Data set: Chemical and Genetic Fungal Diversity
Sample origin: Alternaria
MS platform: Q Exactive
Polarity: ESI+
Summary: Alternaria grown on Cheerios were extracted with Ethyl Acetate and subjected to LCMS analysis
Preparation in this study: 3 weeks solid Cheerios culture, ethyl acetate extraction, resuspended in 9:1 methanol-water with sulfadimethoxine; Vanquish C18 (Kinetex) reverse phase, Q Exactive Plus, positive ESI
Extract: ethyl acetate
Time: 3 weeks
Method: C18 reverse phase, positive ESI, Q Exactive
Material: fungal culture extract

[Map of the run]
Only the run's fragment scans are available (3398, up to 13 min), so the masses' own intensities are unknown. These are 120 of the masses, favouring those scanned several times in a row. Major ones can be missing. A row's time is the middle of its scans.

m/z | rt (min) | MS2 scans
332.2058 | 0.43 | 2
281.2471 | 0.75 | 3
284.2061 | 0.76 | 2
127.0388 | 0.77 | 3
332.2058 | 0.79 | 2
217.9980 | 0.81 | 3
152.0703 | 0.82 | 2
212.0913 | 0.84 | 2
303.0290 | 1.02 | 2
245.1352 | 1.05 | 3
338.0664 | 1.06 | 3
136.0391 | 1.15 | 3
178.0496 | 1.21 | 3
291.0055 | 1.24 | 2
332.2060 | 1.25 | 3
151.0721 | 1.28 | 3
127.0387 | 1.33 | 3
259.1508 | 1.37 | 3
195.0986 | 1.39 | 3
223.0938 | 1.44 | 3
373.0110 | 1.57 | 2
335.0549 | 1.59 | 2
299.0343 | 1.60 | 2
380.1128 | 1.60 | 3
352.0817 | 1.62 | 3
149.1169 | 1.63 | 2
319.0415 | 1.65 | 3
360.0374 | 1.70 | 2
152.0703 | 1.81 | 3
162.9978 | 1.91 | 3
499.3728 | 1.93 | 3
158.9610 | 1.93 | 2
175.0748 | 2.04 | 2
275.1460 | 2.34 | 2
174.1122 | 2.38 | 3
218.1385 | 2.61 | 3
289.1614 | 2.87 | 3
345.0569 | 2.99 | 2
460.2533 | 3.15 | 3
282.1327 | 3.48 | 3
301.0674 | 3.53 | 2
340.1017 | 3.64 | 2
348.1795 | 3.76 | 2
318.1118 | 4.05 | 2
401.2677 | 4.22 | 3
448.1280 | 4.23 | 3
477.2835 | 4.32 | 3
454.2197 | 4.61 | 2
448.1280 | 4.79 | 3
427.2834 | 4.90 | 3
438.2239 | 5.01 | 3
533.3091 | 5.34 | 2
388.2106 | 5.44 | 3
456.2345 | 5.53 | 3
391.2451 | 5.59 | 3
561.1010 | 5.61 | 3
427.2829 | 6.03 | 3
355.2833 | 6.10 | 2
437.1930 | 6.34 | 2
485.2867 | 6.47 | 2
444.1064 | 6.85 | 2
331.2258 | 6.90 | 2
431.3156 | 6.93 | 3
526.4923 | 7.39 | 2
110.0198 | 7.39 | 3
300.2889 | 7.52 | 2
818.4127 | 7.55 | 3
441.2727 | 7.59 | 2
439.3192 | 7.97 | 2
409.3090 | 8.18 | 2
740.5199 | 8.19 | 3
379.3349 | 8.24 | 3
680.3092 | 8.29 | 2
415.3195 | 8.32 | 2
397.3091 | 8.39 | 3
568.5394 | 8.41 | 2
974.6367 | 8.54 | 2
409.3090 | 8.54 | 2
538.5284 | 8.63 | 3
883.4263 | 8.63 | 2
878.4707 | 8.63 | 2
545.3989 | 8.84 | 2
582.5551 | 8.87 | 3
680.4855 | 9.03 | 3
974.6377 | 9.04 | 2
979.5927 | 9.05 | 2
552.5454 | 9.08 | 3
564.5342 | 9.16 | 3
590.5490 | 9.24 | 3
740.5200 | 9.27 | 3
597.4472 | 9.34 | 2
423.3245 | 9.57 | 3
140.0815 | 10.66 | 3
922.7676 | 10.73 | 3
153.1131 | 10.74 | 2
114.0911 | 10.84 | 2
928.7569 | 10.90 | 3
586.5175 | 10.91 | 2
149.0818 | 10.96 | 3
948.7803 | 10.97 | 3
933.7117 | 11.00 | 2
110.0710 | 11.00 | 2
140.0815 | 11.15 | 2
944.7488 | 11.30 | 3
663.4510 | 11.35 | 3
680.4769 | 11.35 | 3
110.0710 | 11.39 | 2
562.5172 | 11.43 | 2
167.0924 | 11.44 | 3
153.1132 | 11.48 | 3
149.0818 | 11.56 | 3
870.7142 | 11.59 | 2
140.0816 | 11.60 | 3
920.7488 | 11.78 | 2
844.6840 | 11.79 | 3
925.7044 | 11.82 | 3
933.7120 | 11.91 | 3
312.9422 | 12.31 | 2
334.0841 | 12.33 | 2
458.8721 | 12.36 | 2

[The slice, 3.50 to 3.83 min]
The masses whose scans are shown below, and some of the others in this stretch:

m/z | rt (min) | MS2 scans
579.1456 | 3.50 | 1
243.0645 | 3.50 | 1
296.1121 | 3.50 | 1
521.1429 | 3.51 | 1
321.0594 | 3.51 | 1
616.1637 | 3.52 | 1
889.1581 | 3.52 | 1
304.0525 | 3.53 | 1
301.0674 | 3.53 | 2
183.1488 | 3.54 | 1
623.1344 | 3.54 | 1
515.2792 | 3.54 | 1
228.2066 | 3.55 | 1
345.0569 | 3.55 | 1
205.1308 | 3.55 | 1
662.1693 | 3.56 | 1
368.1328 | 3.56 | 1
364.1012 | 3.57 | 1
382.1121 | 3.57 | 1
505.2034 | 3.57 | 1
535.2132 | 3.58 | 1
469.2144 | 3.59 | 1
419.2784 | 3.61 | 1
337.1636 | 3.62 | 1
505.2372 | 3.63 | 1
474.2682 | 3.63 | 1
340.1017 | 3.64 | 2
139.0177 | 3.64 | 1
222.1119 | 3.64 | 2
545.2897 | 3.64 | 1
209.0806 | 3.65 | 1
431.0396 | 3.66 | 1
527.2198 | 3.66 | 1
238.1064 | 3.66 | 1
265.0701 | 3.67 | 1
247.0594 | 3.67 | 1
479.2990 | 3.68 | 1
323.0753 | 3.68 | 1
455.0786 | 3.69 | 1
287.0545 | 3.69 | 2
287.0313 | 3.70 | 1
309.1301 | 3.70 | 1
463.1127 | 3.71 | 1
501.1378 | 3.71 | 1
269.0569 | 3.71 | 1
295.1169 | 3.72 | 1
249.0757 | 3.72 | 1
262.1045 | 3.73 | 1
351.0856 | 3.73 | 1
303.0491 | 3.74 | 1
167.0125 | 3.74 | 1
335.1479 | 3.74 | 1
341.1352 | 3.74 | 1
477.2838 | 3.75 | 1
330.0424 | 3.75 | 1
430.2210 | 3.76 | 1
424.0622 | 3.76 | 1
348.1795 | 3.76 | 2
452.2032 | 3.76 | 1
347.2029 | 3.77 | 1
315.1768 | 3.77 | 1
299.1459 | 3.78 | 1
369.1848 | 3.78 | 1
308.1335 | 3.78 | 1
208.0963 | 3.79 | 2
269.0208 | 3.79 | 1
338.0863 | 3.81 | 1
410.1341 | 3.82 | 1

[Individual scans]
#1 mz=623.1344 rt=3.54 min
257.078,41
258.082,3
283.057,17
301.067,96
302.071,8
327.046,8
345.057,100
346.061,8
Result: Tentative composition C29H28NaO14+. This ion alone may not settle the call. Confidence 0.72.
Peaks: 257.078 C13H14NaO4+; 283.057 C14H12NaO5+; 301.067 C14H14NaO6+; 327.046 C15H12NaO7+; 345.057 C15H14NaO8+

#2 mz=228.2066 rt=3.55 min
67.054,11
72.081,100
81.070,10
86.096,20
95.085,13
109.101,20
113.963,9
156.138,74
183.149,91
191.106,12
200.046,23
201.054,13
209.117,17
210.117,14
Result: Ion formula C12H26N3O+; adduct and structure open. This scan alone may not settle the call. Confidence 0.94.
Peaks: 67.054 C5H7+; 72.081 C4H10N+; 81.070 C6H9+; 86.096 C5H12N+; 95.085 C7H11+; 109.101 C8H13+; 156.138 C9H18NO+ loss of C3H8N2; 183.149 C10H19N2O+ loss of C2H7N

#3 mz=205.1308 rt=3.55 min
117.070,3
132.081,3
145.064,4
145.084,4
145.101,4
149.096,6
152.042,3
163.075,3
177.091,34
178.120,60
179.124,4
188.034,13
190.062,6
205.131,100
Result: Tentative composition C10H18N2NaO+. This scan alone may not settle the call. Confidence 0.81.
Peaks: 117.070 C9H9+; 132.081 C9H10N+; 149.096 C10H13O+; 178.120 C9H17NNaO+ loss of HCN; 205.131 C10H18N2NaO+ precursor

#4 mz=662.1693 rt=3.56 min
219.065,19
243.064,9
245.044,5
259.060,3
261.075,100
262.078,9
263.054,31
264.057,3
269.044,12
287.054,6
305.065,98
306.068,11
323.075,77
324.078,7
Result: Tentative composition C30H32NO16+. This ion alone may not settle the call. Confidence 0.62.
Peaks: 219.065 C12H11O4+; 243.064 C14H11O4+; 245.044 C13H9O5+; 261.075 C14H13O5+; 263.054 C13H11O6+; 269.044 C15H9O5+; 287.054 C15H11O6+; 305.065 C15H13O7+; 323.075 C15H15O8+

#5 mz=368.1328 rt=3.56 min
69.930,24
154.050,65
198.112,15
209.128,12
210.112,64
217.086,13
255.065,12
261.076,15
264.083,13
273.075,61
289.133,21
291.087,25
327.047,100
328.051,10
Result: Tentative composition C17H22NO8+. Confidence 0.51.
Peaks: 154.050 C7H8NO3+; 198.112 C10H16NO3+; 210.112 C11H16NO3+; 217.086 C13H13O3+; 255.065 C15H11O4+; 261.076 C14H13O5+; 273.075 C15H13O5+; 291.087 C15H15O6+ loss of C2H7NO2

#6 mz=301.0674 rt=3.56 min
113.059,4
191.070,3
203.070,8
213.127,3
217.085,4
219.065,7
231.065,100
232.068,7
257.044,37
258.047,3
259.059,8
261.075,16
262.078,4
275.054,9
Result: Ion C14H14NaO6+, likely [M+Na]+ of C14H14O6; structure open. This scan alone may not settle the call. Confidence 0.90.
Peaks: 203.070 C12H11O3+ loss of C2H3NaO3; 219.065 C12H11O4+ loss of C2H3NaO2; 231.065 C13H11O4+ loss of CH3NaO2; 259.059 C14H11O5+; 261.075 C14H13O5+ loss of HNaO
Ranked candidates for C14H14O6 [M+Na]+: Alternarienonic acid, COc1cc(O)c(C(=O)O)c(C2=C(C)CC(O)C2=O)c1: 0.11; COc1cc(O)c2c(c1)C(C(=O)O)=C(C)CC(O)C2=O: 0.03; other: 0.86

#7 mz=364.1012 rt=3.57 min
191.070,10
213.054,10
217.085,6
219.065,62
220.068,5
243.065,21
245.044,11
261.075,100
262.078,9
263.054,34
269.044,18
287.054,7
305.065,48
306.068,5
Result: Tentative composition C17H18NO8+. Confidence 0.77.
Peaks: 191.070 C11H11O3+; 213.054 C13H9O3+; 217.085 C13H13O3+; 219.065 C12H11O4+; 243.065 C14H11O4+; 245.044 C13H9O5+; 261.075 C14H13O5+; 263.054 C13H11O6+; 269.044 C15H9O5+; 287.054 C15H11O6+ loss of C2H7NO2; 305.065 C15H13O7+ loss of C2H5NO

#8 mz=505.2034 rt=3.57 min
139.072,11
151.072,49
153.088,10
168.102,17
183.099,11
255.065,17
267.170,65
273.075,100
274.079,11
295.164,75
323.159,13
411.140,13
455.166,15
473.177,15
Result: Neutral losses: CH4O to 473.177. No confident formula. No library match.

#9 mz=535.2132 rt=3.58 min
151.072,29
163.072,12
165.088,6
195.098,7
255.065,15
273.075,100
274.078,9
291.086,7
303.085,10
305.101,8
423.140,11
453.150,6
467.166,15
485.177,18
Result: Candidate ion formulas, none certain: C25H36NaO11+ 0.48. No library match.

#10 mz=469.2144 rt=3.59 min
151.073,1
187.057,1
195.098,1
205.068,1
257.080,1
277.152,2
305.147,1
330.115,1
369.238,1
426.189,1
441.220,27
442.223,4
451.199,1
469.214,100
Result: Tentative composition C20H34N2NaO9+. Confidence 0.57.
Peaks: 151.073 C7H12NaO2+; 187.057 C6H12NaO5+; 205.068 C6H14NaO6+; 277.152 C13H22N2NaO3+; 305.147 C14H22N2NaO4+; 330.115 C12H21NNaO8+; 441.220 C19H34N2NaO8+ loss of CO; 469.214 C20H34N2NaO9+ precursor

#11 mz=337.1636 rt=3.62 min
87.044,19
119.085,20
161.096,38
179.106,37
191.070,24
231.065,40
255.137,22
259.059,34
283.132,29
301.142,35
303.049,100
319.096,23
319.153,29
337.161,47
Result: Ion C18H25O6+, likely [M+H]+ of C18H24O6; structure open. Confidence 0.78.
Peaks: 87.044 C4H7O2+; 119.085 C9H11+; 161.096 C11H13O+; 179.106 C11H15O2+; 191.070 C11H11O3+; 255.137 C17H19O2+; 283.132 C18H19O3+ loss of 3 H2O; 301.142 C18H21O4+ loss of 2 H2O; 319.153 C18H23O5+ loss of H2O; 337.161 C18H25O6+ precursor

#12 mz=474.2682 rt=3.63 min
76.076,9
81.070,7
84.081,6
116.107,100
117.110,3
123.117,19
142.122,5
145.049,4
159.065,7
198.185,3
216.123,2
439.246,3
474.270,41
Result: Tentative composition C23H40NO9+. Confidence 0.51.
Peaks: 76.076 C3H10NO+; 81.070 C6H9+; 84.081 C5H10N+; 116.107 C6H14NO+; 123.117 C9H15+; 142.122 C8H16NO+; 159.065 C7H11O4+; 474.270 C23H40NO9+ precursor

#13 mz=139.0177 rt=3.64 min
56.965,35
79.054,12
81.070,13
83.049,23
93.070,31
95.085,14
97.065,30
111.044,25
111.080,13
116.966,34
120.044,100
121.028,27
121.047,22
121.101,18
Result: No confident formula. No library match.

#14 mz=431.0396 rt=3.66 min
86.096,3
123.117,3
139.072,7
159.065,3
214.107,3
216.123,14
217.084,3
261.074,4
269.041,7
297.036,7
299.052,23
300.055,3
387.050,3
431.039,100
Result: Neutral losses: CO2 to 387.050. By mass alone: 159.065 C7H11O4+, 123.117 C9H15+, 86.096 C5H12N+. No confident formula. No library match.

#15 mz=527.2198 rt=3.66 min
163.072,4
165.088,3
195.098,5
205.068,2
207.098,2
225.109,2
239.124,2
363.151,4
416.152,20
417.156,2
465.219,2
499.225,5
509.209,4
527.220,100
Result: Neutral losses: H2O to 509.209, CO to 499.225. Candidate ion formulas, none certain: C22H36N2NaO11+ 0.10. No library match.

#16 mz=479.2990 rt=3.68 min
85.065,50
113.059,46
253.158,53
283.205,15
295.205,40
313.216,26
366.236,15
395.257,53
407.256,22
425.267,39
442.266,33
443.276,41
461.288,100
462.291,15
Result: Ion C27H43O7+, likely [M+H]+ of C27H42O7; structure open. Confidence 0.87.
Peaks: 85.065 C5H9O+; 113.059 C6H9O2+; 253.158 C18H21O+; 283.205 C20H27O+; 313.216 C21H29O2+; 395.257 C26H35O3+; 407.256 C27H35O3+; 425.267 C27H37O4+ loss of 3 H2O; 461.288 C27H41O6+ loss of H2O

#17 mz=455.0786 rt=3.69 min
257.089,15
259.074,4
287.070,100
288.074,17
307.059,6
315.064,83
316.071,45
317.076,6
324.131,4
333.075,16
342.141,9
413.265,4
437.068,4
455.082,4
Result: No confident formula. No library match.

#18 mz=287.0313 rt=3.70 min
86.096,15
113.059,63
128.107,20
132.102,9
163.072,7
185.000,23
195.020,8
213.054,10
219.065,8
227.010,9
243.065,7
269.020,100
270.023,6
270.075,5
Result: Neutral losses: H2O to 269.020. By mass alone: 113.059 C6H9O2+, 86.096 C5H12N+. Possible markers: 86.096 (leucine or isoleucine immonium). No confident formula. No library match.

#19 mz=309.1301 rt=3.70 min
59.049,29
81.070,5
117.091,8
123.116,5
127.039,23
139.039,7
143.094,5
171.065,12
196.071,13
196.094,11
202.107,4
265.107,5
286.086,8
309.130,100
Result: Tentative composition C14H22NaO6+. This ion alone may not settle the call. Confidence 0.59.
Peaks: 59.049 C3H7O+; 81.070 C6H9+; 117.091 C6H13O2+; 123.116 C9H15+; 127.039 C6H7O3+; 139.039 C7H7O3+; 171.065 C8H11O4+; 309.130 C14H22NaO6+ precursor

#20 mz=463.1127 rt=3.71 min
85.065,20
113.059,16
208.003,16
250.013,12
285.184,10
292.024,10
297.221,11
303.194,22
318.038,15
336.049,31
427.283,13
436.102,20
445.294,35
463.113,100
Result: Neutral losses: HCN to 436.102. By mass alone: 113.059 C6H9O2+, 85.065 C5H9O+. No confident formula. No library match.

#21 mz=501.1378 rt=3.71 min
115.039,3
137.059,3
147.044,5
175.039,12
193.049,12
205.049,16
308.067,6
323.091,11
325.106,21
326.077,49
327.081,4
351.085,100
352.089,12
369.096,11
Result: Ion C25H25O11+, likely [M+H]+ of C25H24O11; structure open. Confidence 0.75.
Peaks: 147.044 C9H7O2+; 175.039 C10H7O3+; 193.049 C10H9O4+; 205.049 C11H9O4+; 323.091 C19H15O5+; 325.106 C19H17O5+; 326.077 C18H14O6+•; 351.085 C20H15O6+; 369.096 C20H17O7+

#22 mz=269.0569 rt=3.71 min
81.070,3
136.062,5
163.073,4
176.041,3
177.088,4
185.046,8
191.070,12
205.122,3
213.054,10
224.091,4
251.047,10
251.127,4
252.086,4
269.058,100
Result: Neutral losses: H2O to 251.047. By mass alone: 136.062 C5H6N5+, 81.070 C6H9+. Possible markers: 136.062 (protonated adenine). No confident formula. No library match.

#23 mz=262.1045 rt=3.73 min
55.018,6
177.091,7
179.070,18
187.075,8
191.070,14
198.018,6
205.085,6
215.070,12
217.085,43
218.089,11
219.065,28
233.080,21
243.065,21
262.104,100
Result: Tentative composition C12H17NNaO4+. This scan alone may not settle the call.

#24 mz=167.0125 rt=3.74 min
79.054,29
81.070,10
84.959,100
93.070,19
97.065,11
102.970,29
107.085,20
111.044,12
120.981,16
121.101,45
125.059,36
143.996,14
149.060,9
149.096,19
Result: Likely inorganic or metal-containing ion. This scan alone may not settle the call. Confidence 0.78.

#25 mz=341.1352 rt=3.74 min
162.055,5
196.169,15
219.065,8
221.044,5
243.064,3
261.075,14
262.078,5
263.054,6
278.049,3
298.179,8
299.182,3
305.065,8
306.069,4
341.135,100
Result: No confident formula. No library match.

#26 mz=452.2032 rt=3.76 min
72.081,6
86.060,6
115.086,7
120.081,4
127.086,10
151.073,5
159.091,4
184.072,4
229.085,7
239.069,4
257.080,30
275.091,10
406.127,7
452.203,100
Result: Tentative composition C24H31NNaO6+. This scan alone may not settle the call. Confidence 0.70.
Peaks: 72.081 C4H10N+; 86.060 C4H8NO+; 120.081 C8H10N+; 151.073 C7H12NaO2+; 229.085 C14H13O3+; 239.069 C15H11O3+; 257.080 C15H13O4+; 275.091 C15H15O5+; 452.203 C24H31NNaO6+ precursor

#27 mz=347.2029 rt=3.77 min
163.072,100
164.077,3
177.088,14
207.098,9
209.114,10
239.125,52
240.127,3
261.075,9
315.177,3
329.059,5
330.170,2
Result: Tentatively COCNc1nc(N(COC)COC)nc(N(COC)COC)n1 (C13H26N6O5, [M+H]+). Confidence 0.69.
Peaks: 163.072 C6H7N6+; 177.088 C7H9N6+
Ranked candidates for C13H26N6O5 [M+H]+: COCNc1nc(N(COC)COC)nc(N(COC)COC)n1: 0.69; other: 0.31

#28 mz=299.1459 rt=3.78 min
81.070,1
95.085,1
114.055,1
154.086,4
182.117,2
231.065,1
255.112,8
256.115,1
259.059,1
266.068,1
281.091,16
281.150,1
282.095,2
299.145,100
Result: Tentative composition C13H24NaO6+. This ion alone may not settle the call.

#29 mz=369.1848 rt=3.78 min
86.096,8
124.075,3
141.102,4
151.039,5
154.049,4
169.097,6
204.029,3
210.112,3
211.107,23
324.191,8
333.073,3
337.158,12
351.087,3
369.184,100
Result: Appears at about the same time as scan 27, and together they fit one molecule, C13H26N6O5, as [M+H]+ there and [M+Na]+ here. Without that clue: Neutral losses: CH4O to 337.158. By mass alone: 169.097 C8H13N2O2+, 154.049 C7H8NO3+, 141.102 C7H13N2O+, 124.075 C7H10NO+, 86.096 C5H12N+. Possible markers: 86.096 (leucine or isoleucine immonium). No confident formula. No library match.

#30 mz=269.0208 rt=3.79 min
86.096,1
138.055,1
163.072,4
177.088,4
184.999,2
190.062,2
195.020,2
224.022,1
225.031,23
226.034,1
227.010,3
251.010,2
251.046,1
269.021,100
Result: Likely metal adduct ion. Confidence 0.59.

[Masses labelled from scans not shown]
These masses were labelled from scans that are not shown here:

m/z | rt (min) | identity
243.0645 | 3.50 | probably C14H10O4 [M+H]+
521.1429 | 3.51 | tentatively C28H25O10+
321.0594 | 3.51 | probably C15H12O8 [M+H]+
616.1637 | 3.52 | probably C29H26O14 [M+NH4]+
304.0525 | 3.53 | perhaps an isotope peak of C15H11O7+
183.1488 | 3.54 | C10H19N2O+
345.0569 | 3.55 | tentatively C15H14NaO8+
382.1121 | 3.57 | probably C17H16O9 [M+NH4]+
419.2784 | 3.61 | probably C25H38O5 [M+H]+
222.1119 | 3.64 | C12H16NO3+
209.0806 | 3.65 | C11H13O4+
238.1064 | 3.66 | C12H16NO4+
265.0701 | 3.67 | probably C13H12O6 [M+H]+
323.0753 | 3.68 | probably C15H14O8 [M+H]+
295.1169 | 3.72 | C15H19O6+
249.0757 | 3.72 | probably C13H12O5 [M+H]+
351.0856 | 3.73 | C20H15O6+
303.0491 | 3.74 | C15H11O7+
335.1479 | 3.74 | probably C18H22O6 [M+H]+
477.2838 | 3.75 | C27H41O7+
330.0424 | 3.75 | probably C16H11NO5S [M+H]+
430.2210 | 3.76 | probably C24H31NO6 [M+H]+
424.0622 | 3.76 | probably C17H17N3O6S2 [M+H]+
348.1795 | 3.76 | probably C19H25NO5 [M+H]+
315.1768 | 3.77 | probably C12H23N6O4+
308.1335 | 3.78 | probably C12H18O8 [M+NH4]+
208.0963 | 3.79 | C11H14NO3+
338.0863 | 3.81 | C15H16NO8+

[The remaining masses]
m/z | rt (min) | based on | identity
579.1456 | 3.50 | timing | probably [2M+Na]+ of the molecule that gives 301.0674 (C14H14O6)
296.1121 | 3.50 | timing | probably [M+NH4]+ of the molecule that gives 301.0674 (C14H14O6)
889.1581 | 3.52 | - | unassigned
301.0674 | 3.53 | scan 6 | probably C14H14O6 [M+Na]+
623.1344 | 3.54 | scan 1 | tentatively C29H28NaO14+
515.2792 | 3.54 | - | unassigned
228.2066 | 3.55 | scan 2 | probably C12H26N3O+
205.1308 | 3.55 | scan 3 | tentatively C10H18N2NaO+
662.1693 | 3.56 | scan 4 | tentatively C30H32NO16+
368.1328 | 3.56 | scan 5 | tentatively C17H22NO8+
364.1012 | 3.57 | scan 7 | tentatively C17H18NO8+
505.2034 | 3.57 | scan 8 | unassigned
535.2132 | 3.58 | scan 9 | unassigned
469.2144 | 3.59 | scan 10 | tentatively C20H34N2NaO9+
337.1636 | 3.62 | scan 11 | probably C18H24O6 [M+H]+
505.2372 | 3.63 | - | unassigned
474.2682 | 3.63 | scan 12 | tentatively C23H40NO9+
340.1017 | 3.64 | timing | probably [M+NH4]+ of the molecule that gives 323.0753 (C15H14O8)
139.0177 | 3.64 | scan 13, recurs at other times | unassigned (perhaps background, or a peak's tail)
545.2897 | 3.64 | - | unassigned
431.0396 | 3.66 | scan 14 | unassigned
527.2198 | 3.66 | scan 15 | unassigned
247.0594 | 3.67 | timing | probably [M+H-H2O]+ of the molecule that gives 265.0701 (C13H12O6)
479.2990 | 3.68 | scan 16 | probably C27H42O7 [M+H]+
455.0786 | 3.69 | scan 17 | unassigned
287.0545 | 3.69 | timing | probably [M+H-2H2O]+ of the molecule that gives 323.0753 (C15H14O8)
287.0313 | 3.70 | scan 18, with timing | probably [M+K]+ of the molecule that gives 249.0757 (C13H12O5)
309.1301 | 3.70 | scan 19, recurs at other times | tentatively C14H22NaO6+ (perhaps background, or a peak's tail)
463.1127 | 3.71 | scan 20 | unassigned
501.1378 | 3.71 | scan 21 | probably C25H24O11 [M+H]+
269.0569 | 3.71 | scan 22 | unassigned
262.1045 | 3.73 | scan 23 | tentatively C12H17NNaO4+
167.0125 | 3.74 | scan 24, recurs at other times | probably an inorganic or metal-containing ion (perhaps background, or a peak's tail)
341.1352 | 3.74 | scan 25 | unassigned
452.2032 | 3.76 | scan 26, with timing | probably [M+Na]+ of the molecule that gives 430.2210 (C24H31NO6)
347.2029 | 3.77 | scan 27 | tentatively COCNc1nc(N(COC)COC)nc(N(COC)COC)n1, C13H26N6O5 [M+H]+, usually a lab contaminant
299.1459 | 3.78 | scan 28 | tentatively C13H24NaO6+
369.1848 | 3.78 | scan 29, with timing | probably [M+Na]+ of the molecule that gives 347.2029 (tentatively COCNc1nc(N(COC)COC)nc(N(COC)COC)n1), usually a lab contaminant
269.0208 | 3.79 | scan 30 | probably a metal adduct ion
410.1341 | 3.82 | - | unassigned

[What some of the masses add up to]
- At 3.53 min, 3 masses probably come from one molecule, C14H14O6: 301.0674 [M+Na]+, 296.1121 [M+NH4]+ and 579.1456 [2M+Na]+.
- At 3.67 min, 2 masses probably come from one molecule, C13H12O6: 265.0701 [M+H]+ and 247.0594 [M+H-H2O]+.
- At 3.68 min, 3 masses probably come from one molecule, C15H14O8: 323.0753 [M+H]+, 340.1017 [M+NH4]+ and 287.0545 [M+H-2H2O]+.
- At 3.72 min, 2 masses probably come from one molecule, C13H12O5: 249.0757 [M+H]+ and 287.0313 [M+K]+.
- At 3.76 min, 2 masses probably come from one molecule, C24H31NO6: 430.2210 [M+H]+ and 452.2032 [M+Na]+.
- At 3.77 min, 2 masses probably come from one molecule, tentatively COCNc1nc(N(COC)COC)nc(N(COC)COC)n1 (C13H26N6O5), usually a lab contaminant: 347.2029 [M+H]+ and 369.1848 [M+Na]+.